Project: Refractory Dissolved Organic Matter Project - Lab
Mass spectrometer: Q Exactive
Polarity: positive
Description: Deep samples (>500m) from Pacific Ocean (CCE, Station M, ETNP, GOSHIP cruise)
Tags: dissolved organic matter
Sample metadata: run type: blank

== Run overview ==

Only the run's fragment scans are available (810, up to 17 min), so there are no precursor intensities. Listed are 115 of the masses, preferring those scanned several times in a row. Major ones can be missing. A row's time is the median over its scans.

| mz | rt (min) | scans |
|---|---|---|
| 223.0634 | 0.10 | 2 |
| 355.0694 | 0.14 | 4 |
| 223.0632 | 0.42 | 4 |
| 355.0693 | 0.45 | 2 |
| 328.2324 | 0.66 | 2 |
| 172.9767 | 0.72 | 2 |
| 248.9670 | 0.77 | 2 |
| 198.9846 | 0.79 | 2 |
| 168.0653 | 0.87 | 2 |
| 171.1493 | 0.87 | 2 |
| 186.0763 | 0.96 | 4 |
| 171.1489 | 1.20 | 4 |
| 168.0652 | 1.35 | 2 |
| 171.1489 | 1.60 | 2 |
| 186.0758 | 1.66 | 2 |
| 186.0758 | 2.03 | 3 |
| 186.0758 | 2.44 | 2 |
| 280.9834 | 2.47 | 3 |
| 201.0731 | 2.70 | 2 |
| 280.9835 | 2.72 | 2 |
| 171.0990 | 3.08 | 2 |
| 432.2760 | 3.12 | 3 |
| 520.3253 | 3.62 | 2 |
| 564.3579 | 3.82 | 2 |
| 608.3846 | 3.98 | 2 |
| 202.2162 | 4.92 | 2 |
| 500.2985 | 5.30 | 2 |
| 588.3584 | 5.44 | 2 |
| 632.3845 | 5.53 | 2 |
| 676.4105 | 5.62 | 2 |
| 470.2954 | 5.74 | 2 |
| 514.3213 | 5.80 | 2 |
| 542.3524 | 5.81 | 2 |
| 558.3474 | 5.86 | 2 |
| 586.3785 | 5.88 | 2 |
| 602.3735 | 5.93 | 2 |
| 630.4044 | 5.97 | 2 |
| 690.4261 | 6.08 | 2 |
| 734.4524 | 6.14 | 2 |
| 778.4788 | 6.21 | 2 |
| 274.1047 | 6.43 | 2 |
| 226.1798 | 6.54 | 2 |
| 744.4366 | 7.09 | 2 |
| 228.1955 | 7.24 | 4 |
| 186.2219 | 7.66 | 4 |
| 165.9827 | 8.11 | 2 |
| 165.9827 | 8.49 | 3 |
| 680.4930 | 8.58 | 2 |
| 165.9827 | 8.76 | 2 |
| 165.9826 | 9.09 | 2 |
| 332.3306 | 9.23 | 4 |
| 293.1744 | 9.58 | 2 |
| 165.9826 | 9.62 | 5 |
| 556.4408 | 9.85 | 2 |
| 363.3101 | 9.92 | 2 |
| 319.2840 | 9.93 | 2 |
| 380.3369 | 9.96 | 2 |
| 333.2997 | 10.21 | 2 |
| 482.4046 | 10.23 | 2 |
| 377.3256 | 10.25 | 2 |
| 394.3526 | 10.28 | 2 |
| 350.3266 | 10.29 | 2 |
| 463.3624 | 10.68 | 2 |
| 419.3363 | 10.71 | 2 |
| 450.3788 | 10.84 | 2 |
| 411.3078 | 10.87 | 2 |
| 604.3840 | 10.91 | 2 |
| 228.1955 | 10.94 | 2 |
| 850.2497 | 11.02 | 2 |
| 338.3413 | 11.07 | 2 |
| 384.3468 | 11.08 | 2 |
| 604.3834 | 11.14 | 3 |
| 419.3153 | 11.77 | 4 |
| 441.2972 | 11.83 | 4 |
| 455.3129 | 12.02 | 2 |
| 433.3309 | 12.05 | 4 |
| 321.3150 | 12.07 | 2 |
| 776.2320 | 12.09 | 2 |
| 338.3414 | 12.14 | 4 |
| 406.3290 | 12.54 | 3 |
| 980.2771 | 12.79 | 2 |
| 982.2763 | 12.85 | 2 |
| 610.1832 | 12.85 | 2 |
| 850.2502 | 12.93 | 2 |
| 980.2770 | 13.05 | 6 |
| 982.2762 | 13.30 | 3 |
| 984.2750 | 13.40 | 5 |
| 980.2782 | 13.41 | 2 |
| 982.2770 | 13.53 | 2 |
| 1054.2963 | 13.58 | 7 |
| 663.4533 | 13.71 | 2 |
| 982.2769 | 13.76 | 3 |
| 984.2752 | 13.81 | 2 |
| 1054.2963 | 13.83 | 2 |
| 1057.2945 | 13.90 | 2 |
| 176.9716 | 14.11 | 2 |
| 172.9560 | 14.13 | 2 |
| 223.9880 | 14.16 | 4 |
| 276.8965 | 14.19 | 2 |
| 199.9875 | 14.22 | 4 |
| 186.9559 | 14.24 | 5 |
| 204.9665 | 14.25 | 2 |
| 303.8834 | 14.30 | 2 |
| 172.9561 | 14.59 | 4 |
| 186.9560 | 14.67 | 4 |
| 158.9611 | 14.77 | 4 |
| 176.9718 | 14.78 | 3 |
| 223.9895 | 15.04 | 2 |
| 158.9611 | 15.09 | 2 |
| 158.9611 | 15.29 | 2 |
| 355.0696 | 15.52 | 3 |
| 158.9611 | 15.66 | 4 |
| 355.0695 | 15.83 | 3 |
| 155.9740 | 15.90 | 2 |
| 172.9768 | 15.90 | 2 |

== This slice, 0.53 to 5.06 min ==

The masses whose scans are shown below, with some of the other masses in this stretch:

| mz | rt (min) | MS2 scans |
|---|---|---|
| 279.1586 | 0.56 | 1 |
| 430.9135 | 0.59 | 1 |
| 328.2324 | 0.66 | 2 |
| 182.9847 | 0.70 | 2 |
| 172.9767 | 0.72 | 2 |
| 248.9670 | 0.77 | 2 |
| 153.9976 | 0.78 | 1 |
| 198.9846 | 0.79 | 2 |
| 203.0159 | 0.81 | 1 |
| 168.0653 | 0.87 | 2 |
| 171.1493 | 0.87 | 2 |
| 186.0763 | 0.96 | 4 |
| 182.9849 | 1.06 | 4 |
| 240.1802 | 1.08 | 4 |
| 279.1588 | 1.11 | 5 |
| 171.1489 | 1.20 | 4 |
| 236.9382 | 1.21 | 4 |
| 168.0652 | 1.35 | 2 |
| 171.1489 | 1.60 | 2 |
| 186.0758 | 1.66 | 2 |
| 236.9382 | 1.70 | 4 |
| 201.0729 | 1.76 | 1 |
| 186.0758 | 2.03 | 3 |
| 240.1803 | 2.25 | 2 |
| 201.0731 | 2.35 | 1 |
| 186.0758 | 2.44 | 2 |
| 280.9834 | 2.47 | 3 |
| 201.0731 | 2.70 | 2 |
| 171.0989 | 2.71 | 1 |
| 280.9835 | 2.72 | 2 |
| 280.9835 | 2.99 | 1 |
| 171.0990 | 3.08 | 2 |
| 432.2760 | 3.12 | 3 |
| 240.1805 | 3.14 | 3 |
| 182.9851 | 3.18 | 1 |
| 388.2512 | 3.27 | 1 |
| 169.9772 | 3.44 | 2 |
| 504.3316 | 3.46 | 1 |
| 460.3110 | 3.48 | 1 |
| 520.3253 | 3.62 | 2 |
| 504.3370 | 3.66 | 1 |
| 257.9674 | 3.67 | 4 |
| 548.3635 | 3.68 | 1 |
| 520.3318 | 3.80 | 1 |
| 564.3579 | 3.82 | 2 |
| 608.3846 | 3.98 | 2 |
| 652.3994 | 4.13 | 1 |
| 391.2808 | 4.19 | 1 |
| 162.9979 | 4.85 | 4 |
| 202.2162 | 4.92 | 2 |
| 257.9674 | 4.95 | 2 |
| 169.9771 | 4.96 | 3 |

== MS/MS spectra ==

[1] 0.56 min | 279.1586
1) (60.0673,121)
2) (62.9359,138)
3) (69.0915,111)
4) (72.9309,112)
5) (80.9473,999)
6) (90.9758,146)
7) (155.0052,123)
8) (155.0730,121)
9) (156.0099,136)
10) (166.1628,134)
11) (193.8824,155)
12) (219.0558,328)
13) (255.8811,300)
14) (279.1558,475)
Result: The ion is C16H23O4+. This scan alone may not settle the call.

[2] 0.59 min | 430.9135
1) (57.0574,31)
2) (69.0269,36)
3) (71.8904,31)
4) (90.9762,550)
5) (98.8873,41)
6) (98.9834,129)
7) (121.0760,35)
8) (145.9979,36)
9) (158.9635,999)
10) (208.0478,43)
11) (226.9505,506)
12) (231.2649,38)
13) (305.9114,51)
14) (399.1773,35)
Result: Likely salt cluster ion. Confidence 0.84.

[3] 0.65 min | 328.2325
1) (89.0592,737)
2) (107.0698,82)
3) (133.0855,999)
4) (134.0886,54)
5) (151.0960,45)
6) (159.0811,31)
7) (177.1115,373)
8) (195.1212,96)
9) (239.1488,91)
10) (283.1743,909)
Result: Ion C14H34NO7+, likely [M+NH4]+ of C14H30O7; structure open. Confidence 0.89.
Fragment ions: m/z 283.1743 C12H27O7+ (C2H7N lost); m/z 239.1488 C10H23O6+ (C4H11NO lost); m/z 195.1212 C8H19O5+; m/z 177.1115 C8H17O4+; m/z 151.0960 C6H15O4+; m/z 133.0855 C6H13O3+; m/z 107.0698 C4H11O3+; m/z 89.0592 C4H9O2+
Candidates for C14H30O7 [M+NH4]+, with the chance of each: CCOCCOCCOCCOCCOCCOCCO 0.37; not listed 0.63

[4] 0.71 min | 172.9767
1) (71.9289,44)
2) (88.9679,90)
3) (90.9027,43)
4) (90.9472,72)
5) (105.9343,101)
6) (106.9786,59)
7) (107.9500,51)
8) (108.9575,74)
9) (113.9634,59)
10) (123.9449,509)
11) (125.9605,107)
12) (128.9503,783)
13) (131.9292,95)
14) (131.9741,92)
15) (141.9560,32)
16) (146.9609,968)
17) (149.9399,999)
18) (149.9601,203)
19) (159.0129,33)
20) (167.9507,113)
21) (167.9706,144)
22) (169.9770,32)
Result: Likely inorganic or metal-containing ion. Confidence 0.80.

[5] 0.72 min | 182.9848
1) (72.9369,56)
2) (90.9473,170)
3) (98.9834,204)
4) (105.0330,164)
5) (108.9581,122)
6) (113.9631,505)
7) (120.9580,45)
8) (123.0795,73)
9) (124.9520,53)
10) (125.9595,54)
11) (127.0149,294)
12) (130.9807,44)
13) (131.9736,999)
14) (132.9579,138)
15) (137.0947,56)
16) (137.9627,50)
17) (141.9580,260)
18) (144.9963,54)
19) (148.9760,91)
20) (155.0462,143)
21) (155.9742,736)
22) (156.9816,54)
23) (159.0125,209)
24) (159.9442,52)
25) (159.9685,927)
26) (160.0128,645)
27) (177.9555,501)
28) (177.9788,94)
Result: Likely inorganic or metal-containing ion. Confidence 0.80.

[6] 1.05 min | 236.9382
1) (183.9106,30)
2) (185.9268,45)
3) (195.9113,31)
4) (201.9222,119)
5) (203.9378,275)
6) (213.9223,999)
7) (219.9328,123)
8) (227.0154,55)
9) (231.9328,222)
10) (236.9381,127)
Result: Likely inorganic or metal-containing ion. Confidence 0.80.

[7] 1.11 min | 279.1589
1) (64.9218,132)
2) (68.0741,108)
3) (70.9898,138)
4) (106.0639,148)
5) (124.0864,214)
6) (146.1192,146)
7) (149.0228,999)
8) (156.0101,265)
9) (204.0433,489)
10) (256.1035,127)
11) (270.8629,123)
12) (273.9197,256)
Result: Tentative composition C16H23O4+.

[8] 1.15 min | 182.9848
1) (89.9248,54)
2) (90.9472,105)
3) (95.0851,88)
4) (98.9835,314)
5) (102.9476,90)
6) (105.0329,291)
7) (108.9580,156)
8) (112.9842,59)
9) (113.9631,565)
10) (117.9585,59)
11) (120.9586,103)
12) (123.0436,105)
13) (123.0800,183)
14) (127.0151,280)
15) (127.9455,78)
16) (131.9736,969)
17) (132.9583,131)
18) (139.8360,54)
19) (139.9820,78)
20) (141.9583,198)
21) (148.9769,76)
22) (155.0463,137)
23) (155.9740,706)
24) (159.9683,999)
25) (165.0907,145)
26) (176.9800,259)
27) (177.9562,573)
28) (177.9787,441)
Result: Likely inorganic or metal-containing ion. Confidence 0.80.

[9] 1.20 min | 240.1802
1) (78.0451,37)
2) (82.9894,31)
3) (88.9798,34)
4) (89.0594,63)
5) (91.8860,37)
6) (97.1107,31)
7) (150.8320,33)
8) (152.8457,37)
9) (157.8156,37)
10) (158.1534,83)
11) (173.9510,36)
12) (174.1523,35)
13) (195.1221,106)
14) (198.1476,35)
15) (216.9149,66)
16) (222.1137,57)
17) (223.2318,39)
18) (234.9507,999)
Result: The ion is C10H26NO5+. This scan alone may not settle the call.

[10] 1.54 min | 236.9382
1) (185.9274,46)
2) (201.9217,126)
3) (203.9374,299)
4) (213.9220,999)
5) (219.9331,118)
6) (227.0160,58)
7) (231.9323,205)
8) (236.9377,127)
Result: Likely inorganic or metal-containing ion. Confidence 0.80.

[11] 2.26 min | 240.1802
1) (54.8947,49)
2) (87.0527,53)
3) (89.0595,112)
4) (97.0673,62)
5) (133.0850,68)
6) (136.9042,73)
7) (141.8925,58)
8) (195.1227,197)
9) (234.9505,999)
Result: Tentative composition C10H26NO5+. This spectrum alone may not be enough to confirm it.

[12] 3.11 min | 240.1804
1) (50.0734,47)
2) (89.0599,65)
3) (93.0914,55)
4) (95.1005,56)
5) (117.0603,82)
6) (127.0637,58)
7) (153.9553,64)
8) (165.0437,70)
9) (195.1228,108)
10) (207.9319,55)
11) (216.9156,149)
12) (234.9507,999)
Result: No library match. Formula: undetermined. Losses from the precursor: C2H7N to 195.1228.

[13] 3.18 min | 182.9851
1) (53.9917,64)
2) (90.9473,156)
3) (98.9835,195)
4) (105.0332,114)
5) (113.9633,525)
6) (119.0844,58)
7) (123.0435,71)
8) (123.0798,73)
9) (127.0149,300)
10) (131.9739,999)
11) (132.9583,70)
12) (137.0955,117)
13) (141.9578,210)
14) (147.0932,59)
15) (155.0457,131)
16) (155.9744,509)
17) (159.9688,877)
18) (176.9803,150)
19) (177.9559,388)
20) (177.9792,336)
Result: Likely inorganic or metal-containing ion. Confidence 0.80.

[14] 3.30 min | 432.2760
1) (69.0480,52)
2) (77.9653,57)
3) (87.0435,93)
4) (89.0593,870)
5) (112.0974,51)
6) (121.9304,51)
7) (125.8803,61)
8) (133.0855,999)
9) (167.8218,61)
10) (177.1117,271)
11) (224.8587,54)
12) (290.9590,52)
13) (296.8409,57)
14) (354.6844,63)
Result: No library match. Tentative formulas, best first: C22H42NO5S+ 0.24. By mass alone: 133.0855 C6H13O3+, 89.0593 C4H9O2+, 87.0435 C4H7O2+. Often a marker: 133.0855 (polyethylene glycol unit), 89.0593 (polyethylene glycol unit); isomers are possible.

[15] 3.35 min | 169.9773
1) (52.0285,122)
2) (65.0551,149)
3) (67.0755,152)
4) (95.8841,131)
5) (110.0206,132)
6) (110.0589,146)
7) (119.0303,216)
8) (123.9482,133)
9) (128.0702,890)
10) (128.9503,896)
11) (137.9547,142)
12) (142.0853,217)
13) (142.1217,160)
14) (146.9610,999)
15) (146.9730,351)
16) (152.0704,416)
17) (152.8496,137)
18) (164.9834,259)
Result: Likely iron adduct ion: FeC4H6N2O2+. Confidence 0.72.

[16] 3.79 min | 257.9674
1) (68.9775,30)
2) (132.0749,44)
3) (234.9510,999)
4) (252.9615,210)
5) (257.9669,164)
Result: Likely inorganic or metal-containing ion. Confidence 0.65.

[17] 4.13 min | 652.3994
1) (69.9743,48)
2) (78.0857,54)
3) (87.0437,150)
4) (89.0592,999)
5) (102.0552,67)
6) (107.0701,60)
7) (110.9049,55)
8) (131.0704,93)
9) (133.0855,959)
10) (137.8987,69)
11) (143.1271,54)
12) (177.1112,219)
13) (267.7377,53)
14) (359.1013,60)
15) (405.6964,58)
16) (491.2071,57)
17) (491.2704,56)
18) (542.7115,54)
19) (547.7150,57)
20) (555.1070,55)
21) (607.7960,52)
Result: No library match. Formula: undetermined. By mass alone: 133.0855 C6H13O3+, 107.0701 C4H11O3+, 102.0552 C4H8NO2+, 89.0592 C4H9O2+, 87.0437 C4H7O2+. Often a marker: 133.0855 (polyethylene glycol unit), 89.0592 (polyethylene glycol unit); isomers are possible.

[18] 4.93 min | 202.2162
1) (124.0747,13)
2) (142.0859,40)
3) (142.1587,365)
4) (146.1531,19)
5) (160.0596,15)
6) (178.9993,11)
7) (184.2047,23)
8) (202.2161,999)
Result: Tentative composition C12H28NO+. This spectrum alone may not be enough to confirm it. Confidence 0.81.
Fragment ions: m/z 202.2161 C12H28NO+ (precursor); m/z 184.2047 C12H26N+ (H2O lost); m/z 146.1531 C8H20NO+ (C4H8 lost); m/z 142.1587 C9H20N+ (C3H8O lost)

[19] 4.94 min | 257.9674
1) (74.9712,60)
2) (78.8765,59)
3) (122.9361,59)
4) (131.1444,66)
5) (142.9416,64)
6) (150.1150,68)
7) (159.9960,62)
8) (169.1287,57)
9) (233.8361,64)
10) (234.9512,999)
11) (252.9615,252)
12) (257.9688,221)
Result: Likely inorganic or metal-containing ion. Confidence 0.65.

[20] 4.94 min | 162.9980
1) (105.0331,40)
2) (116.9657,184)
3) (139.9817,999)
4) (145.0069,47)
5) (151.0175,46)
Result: Likely inorganic or metal-containing ion. Confidence 0.80.

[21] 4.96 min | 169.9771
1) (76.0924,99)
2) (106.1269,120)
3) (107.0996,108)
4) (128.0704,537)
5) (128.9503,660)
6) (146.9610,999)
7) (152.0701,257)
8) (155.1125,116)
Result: Likely inorganic or metal-containing ion. Confidence 0.80.

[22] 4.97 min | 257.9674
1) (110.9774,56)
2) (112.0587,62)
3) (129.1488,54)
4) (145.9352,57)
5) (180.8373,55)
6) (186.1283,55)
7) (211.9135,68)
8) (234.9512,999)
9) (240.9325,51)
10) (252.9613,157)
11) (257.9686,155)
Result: Likely inorganic or metal-containing ion. Confidence 0.65.

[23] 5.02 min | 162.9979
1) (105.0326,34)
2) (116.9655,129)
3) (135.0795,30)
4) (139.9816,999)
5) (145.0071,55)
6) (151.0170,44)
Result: Likely inorganic or metal-containing ion. Confidence 0.80.

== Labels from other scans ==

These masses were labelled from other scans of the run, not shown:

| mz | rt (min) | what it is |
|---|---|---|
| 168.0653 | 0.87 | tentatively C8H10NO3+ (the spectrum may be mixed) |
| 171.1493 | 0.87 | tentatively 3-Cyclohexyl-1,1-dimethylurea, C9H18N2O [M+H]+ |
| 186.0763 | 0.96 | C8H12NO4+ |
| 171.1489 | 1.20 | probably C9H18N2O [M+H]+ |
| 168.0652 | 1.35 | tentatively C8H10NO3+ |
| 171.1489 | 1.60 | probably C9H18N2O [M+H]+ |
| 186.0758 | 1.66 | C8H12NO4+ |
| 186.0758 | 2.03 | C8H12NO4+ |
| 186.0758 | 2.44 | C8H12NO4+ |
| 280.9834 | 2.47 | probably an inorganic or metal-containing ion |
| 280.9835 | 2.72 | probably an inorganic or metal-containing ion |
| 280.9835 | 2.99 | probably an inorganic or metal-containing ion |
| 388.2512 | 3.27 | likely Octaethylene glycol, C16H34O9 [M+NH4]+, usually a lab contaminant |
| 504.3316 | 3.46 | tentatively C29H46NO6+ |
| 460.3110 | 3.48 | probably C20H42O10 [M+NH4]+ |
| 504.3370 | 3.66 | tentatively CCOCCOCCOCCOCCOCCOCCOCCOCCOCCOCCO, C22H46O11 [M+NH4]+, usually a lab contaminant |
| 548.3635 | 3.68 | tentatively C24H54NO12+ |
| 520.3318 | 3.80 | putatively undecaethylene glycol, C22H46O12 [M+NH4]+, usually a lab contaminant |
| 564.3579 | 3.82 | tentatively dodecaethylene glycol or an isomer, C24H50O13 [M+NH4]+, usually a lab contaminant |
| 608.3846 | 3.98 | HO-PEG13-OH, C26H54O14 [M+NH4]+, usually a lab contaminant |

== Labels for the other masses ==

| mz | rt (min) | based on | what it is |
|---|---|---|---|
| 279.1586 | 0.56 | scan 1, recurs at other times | probably C16H23O4+ (perhaps background, or a peak's tail) |
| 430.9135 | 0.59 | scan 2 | probably a salt cluster ion |
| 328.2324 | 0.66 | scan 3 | probably C14H30O7 [M+NH4]+ |
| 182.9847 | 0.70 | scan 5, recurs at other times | probably an inorganic or metal-containing ion (perhaps background, or a peak's tail) |
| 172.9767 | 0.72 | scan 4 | probably an inorganic or metal-containing ion |
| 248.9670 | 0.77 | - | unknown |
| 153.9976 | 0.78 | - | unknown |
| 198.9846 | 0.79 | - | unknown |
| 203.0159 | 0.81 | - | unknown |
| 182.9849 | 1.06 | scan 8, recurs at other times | probably an inorganic or metal-containing ion (perhaps background, or a peak's tail) |
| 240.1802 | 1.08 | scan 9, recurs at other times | probably C10H26NO5+ (perhaps background, or a peak's tail) |
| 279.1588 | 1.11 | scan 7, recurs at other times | tentatively C16H23O4+ (perhaps background, or a peak's tail) |
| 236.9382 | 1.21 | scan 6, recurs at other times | probably an inorganic or metal-containing ion (perhaps background, or a peak's tail) |
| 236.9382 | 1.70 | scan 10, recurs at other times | probably an inorganic or metal-containing ion (perhaps background, or a peak's tail) |
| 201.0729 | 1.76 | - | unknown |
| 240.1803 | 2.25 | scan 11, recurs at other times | tentatively C10H26NO5+ (perhaps background, or a peak's tail) |
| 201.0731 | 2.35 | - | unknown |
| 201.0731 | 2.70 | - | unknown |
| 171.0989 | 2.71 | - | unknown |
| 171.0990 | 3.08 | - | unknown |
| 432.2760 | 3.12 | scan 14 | unknown |
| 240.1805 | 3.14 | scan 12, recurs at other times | unknown (perhaps background, or a peak's tail) |
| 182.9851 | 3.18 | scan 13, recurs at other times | probably an inorganic or metal-containing ion (perhaps background, or a peak's tail) |
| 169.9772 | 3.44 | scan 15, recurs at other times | probably an iron adduct ion (perhaps background, or a peak's tail) |
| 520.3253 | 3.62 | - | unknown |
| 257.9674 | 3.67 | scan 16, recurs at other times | probably an inorganic or metal-containing ion (perhaps background, or a peak's tail) |
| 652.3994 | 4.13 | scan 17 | unknown |
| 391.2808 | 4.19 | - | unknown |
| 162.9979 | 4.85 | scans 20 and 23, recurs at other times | probably an inorganic or metal-containing ion (perhaps background, or a peak's tail) |
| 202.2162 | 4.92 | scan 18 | tentatively C12H28NO+ |
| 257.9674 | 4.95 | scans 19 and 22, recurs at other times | probably an inorganic or metal-containing ion (perhaps background, or a peak's tail) |
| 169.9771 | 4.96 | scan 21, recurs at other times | probably an inorganic or metal-containing ion (perhaps background, or a peak's tail) |